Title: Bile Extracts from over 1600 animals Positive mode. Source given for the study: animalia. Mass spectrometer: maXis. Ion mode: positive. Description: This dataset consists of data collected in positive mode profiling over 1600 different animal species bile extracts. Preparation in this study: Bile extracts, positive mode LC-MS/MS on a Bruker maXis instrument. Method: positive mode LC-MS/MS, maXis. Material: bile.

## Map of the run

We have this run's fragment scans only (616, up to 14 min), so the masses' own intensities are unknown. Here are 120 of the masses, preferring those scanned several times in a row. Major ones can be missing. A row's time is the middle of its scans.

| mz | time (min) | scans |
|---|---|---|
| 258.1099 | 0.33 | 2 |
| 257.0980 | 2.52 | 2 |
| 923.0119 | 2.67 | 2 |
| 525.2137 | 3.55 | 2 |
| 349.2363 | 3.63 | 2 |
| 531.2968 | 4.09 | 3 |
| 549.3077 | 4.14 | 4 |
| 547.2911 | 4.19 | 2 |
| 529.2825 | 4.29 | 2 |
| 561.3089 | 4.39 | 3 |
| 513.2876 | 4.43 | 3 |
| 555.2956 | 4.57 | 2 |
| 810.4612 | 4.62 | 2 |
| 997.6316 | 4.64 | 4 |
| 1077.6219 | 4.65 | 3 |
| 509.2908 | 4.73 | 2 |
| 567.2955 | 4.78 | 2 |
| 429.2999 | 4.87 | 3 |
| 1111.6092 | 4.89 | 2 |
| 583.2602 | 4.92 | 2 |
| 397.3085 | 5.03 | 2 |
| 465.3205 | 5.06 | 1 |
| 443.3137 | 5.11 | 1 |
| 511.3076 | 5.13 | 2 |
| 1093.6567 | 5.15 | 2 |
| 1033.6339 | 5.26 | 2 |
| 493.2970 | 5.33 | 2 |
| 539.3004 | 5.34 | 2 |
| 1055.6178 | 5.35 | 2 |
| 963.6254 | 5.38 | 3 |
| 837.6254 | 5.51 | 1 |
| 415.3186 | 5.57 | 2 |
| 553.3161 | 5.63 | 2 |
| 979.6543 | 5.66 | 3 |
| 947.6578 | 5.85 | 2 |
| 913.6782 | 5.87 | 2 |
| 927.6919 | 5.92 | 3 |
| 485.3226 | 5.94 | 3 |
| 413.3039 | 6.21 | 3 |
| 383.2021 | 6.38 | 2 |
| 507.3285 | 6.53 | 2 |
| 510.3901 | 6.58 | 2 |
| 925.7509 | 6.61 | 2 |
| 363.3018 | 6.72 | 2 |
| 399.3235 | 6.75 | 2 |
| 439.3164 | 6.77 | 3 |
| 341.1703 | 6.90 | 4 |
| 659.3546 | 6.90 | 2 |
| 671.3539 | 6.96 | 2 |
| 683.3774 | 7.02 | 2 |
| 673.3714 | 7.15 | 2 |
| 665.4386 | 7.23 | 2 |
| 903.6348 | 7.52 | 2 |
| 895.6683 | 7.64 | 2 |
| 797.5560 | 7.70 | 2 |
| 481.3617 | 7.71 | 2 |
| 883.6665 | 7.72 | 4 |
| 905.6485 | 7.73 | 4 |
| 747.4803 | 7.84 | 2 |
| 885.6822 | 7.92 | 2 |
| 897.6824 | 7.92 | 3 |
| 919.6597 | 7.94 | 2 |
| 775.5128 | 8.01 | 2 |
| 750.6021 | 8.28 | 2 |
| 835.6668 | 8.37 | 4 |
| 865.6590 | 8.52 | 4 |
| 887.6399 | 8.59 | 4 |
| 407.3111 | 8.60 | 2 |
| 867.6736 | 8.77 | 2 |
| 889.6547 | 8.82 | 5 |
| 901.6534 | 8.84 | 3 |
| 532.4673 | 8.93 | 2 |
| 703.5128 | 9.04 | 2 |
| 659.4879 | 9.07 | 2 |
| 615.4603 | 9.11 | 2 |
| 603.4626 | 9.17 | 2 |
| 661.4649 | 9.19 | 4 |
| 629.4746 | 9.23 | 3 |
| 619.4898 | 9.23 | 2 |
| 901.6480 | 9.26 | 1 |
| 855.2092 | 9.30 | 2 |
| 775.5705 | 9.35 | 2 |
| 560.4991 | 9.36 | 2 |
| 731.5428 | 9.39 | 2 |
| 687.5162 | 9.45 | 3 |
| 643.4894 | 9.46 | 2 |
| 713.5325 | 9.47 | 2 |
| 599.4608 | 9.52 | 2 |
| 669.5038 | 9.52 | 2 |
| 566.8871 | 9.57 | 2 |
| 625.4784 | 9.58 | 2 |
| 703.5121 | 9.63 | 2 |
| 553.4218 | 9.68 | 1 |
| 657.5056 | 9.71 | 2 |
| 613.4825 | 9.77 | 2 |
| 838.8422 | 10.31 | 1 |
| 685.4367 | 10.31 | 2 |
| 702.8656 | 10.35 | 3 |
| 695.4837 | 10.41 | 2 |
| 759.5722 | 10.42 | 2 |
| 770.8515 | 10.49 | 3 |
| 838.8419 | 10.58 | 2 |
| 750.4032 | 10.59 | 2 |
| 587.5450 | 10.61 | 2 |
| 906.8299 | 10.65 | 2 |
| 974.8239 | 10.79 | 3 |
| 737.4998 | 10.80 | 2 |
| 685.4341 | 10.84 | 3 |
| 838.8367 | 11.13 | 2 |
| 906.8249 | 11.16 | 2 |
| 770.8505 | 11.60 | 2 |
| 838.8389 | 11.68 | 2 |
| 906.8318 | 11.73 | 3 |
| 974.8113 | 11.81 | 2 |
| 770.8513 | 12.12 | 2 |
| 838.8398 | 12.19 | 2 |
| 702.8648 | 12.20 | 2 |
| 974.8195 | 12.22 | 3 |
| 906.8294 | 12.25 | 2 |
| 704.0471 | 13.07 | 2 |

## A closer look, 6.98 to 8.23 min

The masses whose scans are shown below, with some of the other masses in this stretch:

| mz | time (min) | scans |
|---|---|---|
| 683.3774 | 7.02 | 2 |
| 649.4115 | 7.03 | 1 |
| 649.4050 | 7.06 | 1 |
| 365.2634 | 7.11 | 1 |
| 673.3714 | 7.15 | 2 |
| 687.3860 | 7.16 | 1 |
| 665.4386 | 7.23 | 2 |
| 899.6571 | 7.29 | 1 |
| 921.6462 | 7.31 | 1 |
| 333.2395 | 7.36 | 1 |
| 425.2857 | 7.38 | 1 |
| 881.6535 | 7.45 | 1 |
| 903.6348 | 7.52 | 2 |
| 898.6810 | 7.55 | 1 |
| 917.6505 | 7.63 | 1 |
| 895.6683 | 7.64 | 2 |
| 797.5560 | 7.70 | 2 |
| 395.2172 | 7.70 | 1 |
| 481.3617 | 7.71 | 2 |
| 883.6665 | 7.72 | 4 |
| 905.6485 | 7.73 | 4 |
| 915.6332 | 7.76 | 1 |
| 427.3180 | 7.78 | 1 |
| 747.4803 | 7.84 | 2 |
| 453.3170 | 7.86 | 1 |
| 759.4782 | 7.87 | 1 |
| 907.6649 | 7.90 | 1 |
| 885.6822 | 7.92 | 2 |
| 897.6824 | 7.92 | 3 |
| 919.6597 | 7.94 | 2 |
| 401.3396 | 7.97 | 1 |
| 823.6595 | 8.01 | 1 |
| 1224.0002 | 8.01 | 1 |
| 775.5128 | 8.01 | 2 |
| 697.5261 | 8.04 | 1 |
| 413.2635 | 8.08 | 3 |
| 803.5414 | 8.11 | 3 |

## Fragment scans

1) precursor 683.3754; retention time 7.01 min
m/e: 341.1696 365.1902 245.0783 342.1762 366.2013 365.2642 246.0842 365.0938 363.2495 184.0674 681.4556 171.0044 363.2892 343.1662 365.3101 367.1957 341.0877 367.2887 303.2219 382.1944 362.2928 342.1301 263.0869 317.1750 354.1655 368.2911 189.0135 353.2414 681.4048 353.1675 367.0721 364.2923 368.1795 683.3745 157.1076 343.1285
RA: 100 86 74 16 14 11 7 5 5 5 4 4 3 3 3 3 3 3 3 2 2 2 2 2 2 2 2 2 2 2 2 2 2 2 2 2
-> Best ion formula, uncertain: C37H56NaO10+. This ion alone may not settle the call.
Peaks:
- 341.1696 = C19H26NaO4+
- 365.2642 = C20H38NaO4+
- 683.3745 = C37H56NaO10+ (precursor)

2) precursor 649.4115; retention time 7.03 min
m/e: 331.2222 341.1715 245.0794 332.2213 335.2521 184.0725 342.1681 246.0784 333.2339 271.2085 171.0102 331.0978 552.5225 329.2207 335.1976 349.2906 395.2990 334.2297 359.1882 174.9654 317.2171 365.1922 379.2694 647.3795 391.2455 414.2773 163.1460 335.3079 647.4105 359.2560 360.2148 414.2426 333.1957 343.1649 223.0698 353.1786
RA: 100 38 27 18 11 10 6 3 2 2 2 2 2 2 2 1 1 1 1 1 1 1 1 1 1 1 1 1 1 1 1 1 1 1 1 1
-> The ion is C40H57O7+. A better scan would help confirm this. Much of the strong signal is not assigned to this ion.

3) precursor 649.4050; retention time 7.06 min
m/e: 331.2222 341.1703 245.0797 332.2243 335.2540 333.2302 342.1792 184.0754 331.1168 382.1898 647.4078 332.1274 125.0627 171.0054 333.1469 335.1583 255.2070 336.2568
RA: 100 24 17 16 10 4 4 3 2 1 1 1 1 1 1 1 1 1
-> The ion is C40H57O7+. A better scan would help confirm this. Much of the strong signal is not assigned to this ion.

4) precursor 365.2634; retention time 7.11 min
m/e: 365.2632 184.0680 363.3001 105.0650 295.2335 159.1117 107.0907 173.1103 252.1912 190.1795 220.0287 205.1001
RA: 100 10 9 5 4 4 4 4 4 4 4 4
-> Best ion formula, uncertain: C20H38NaO4+. This ion alone may not settle the call.

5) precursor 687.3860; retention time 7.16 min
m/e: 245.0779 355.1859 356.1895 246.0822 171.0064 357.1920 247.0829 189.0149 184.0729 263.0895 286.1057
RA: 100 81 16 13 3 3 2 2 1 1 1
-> The ion is C40H56NaO8+. Likely class: Benzene and substituted derivatives.
Peaks:
- 245.0779 = C12H14NaO4+
- 355.1859 = C20H28NaO4+

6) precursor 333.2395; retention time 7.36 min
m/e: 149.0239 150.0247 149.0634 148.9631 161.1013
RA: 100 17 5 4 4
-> Best ion formula, uncertain: C21H33O3+. A better scan would help confirm this.
Peaks:
- 149.0239 = C8H5O3+

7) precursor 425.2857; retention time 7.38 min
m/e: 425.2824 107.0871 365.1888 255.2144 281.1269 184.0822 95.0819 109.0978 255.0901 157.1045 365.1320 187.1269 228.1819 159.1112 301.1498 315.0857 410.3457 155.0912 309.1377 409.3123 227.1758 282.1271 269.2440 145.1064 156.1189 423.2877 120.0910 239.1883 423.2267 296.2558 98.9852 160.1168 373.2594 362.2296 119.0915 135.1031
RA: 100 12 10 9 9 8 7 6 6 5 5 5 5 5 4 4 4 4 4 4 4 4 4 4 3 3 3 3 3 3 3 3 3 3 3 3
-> Best ion formula, uncertain: C22H42NaO6+. This ion alone may not settle the call.

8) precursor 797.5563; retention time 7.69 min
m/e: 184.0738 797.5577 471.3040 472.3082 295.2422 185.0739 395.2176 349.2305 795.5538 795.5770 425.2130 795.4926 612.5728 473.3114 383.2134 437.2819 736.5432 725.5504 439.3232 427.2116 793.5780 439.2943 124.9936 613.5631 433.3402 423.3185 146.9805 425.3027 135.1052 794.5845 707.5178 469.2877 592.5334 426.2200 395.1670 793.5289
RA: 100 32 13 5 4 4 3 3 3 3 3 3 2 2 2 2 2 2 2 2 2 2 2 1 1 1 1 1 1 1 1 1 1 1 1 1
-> Tentatively the lipid PC 36:5;O (C44H78NO9P, [M+H]+). What was isolated is the M+1 isotope of that ion.

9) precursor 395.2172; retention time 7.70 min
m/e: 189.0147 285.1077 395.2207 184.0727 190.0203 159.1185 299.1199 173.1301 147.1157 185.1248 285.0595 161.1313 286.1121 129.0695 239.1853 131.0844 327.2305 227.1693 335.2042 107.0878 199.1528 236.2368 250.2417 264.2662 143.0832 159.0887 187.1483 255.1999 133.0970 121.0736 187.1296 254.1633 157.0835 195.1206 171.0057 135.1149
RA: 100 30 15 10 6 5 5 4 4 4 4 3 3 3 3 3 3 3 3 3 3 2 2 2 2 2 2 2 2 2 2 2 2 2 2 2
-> Best ion formula, uncertain: C23H32NaO4+. Likely class: Benzene and substituted derivatives.
Peaks:
- 189.0147 = C8H6NaO4+
- 285.1077 = C15H18NaO4+
- 395.2207 = C23H32NaO4+ (precursor)

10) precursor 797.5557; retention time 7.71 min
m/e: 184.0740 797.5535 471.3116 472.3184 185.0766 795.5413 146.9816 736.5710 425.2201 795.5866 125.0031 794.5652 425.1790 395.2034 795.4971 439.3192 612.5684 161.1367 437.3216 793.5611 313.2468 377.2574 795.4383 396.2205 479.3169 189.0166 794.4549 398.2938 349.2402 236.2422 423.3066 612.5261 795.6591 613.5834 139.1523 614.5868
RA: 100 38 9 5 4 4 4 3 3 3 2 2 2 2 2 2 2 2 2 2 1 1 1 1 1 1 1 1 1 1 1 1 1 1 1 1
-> Tentatively the lipid PC 36:5;O (C44H78NO9P, [M+H]+). What was isolated is the M+1 isotope of that ion.

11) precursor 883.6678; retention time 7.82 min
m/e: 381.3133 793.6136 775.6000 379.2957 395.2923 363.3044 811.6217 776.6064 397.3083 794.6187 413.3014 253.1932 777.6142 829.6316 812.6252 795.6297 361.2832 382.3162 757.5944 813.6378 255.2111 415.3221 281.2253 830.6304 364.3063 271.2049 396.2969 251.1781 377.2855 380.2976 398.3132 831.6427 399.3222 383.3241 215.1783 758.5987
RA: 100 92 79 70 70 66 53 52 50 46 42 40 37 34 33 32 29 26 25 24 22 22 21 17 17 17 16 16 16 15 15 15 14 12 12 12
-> Neutral losses: 3 H2O to 829.6316.

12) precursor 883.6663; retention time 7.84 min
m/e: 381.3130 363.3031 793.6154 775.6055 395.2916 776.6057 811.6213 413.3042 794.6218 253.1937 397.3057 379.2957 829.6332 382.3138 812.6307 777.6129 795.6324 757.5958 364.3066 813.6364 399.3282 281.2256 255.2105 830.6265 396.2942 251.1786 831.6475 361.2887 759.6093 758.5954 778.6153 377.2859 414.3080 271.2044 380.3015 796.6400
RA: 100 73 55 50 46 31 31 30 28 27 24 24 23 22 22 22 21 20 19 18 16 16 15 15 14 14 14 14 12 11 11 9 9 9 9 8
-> Neutral losses: 3 H2O to 829.6332.

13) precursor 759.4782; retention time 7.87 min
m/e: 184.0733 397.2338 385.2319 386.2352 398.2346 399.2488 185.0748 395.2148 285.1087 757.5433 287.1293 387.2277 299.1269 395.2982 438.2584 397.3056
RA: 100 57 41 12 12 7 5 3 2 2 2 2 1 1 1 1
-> Best ion formula, uncertain: C39H74KN2NaO6P+. This ion alone may not settle the call.

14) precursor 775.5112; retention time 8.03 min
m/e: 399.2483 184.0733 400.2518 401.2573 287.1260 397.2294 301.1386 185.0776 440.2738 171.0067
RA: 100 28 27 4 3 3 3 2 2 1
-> Best ion formula, uncertain: C46H72NaO8+. Likely class: Benzene and substituted derivatives.
Peaks:
- 399.2483 = C23H36NaO4+

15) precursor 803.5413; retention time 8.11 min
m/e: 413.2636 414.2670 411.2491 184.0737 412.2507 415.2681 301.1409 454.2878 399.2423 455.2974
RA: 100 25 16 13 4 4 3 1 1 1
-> The ion is C48H76NaO8+. Likely class: Steroids and steroid derivatives.
Peaks:
- 413.2636 = C24H38NaO4+

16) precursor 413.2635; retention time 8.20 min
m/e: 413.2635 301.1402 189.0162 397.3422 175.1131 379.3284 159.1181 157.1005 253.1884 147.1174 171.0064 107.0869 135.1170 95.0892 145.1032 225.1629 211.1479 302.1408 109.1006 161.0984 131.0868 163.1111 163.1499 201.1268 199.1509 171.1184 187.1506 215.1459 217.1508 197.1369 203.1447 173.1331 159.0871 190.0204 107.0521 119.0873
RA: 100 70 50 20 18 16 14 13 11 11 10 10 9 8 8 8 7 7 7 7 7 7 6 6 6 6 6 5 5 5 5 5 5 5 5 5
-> [M+Na]+ of C24H38O4; a weak lead is Dioctyl Phthalate, CCCCCCCCOC(=O)c1ccccc1C(=O)OCCCCCCCC or something close to it. Likely class: Benzene and substituted derivatives.
Peaks:
- 107.0869 = C8H11+
- 109.1006 = C8H13+
- 131.0868 = C10H11+
- 135.1170 = C10H15+
- 147.1174 = C11H15+
- 157.1005 = C12H13+
- 159.1181 = C12H15+
- 163.1111 = C11H15O+
- 173.1331 = C13H17+
- 175.1131 = C12H15O+
- 201.1268 = C14H17O+
- 203.1447 = C14H19O+
- 211.1479 = C16H19+
- 301.1402 = C16H22NaO4+
- 413.2635 = C24H38NaO4+ (precursor)

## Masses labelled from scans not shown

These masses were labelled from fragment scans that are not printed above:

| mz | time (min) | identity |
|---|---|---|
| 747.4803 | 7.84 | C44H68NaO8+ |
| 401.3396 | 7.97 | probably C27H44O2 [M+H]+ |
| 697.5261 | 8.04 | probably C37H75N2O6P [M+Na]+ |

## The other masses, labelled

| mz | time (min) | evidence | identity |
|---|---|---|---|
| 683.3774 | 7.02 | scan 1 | tentatively C37H56NaO10+ |
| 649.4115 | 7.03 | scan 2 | probably C40H57O7+ (the spectrum may be mixed) |
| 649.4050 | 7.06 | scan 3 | probably C40H57O7+ (the spectrum may be mixed) |
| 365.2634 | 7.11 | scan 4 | tentatively C20H38NaO4+ |
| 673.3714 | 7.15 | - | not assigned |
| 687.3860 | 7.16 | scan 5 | C40H56NaO8+ |
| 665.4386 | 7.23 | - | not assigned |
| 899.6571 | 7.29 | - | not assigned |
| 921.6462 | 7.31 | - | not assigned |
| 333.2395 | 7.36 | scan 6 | tentatively C21H33O3+ |
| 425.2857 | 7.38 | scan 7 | tentatively C22H42NaO6+ |
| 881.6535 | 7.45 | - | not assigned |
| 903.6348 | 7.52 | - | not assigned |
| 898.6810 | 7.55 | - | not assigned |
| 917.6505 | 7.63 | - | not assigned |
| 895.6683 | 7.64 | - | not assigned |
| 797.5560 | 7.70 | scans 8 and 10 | perhaps an isotope peak of C44H79NO9P+ |
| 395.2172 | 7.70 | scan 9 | tentatively C23H32NaO4+ |
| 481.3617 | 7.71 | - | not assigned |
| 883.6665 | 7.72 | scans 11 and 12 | not assigned |
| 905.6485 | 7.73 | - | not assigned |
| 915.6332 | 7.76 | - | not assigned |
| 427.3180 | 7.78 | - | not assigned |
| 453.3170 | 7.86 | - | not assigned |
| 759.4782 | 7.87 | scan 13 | tentatively C39H74KN2NaO6P+ |
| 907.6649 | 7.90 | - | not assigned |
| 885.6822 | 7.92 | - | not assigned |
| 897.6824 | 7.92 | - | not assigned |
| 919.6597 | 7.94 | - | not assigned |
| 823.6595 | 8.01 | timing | probably [2M+Na]+ of the molecule that gives 401.3396 (C27H44O2) |
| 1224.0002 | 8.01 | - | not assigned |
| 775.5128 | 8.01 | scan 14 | tentatively C46H72NaO8+ |
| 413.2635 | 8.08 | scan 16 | tentatively Dioctyl Phthalate or an isomer, C24H38O4 [M+Na]+, usually a lab contaminant |
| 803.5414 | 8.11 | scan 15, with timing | probably [2M+Na]+ of the molecule that gives 413.2635 (tentatively Dioctyl Phthalate or an isomer), usually a lab contaminant |

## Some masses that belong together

- At 7.97 min, 2 masses probably come from one molecule, C27H44O2: 401.3396 [M+H]+ and 823.6595 [2M+Na]+.
- At 8.08 min, 2 masses probably come from one molecule, tentatively Dioctyl Phthalate or an isomer (C24H38O4), usually a lab contaminant: 413.2635 [M+Na]+ and 803.5414 [2M+Na]+.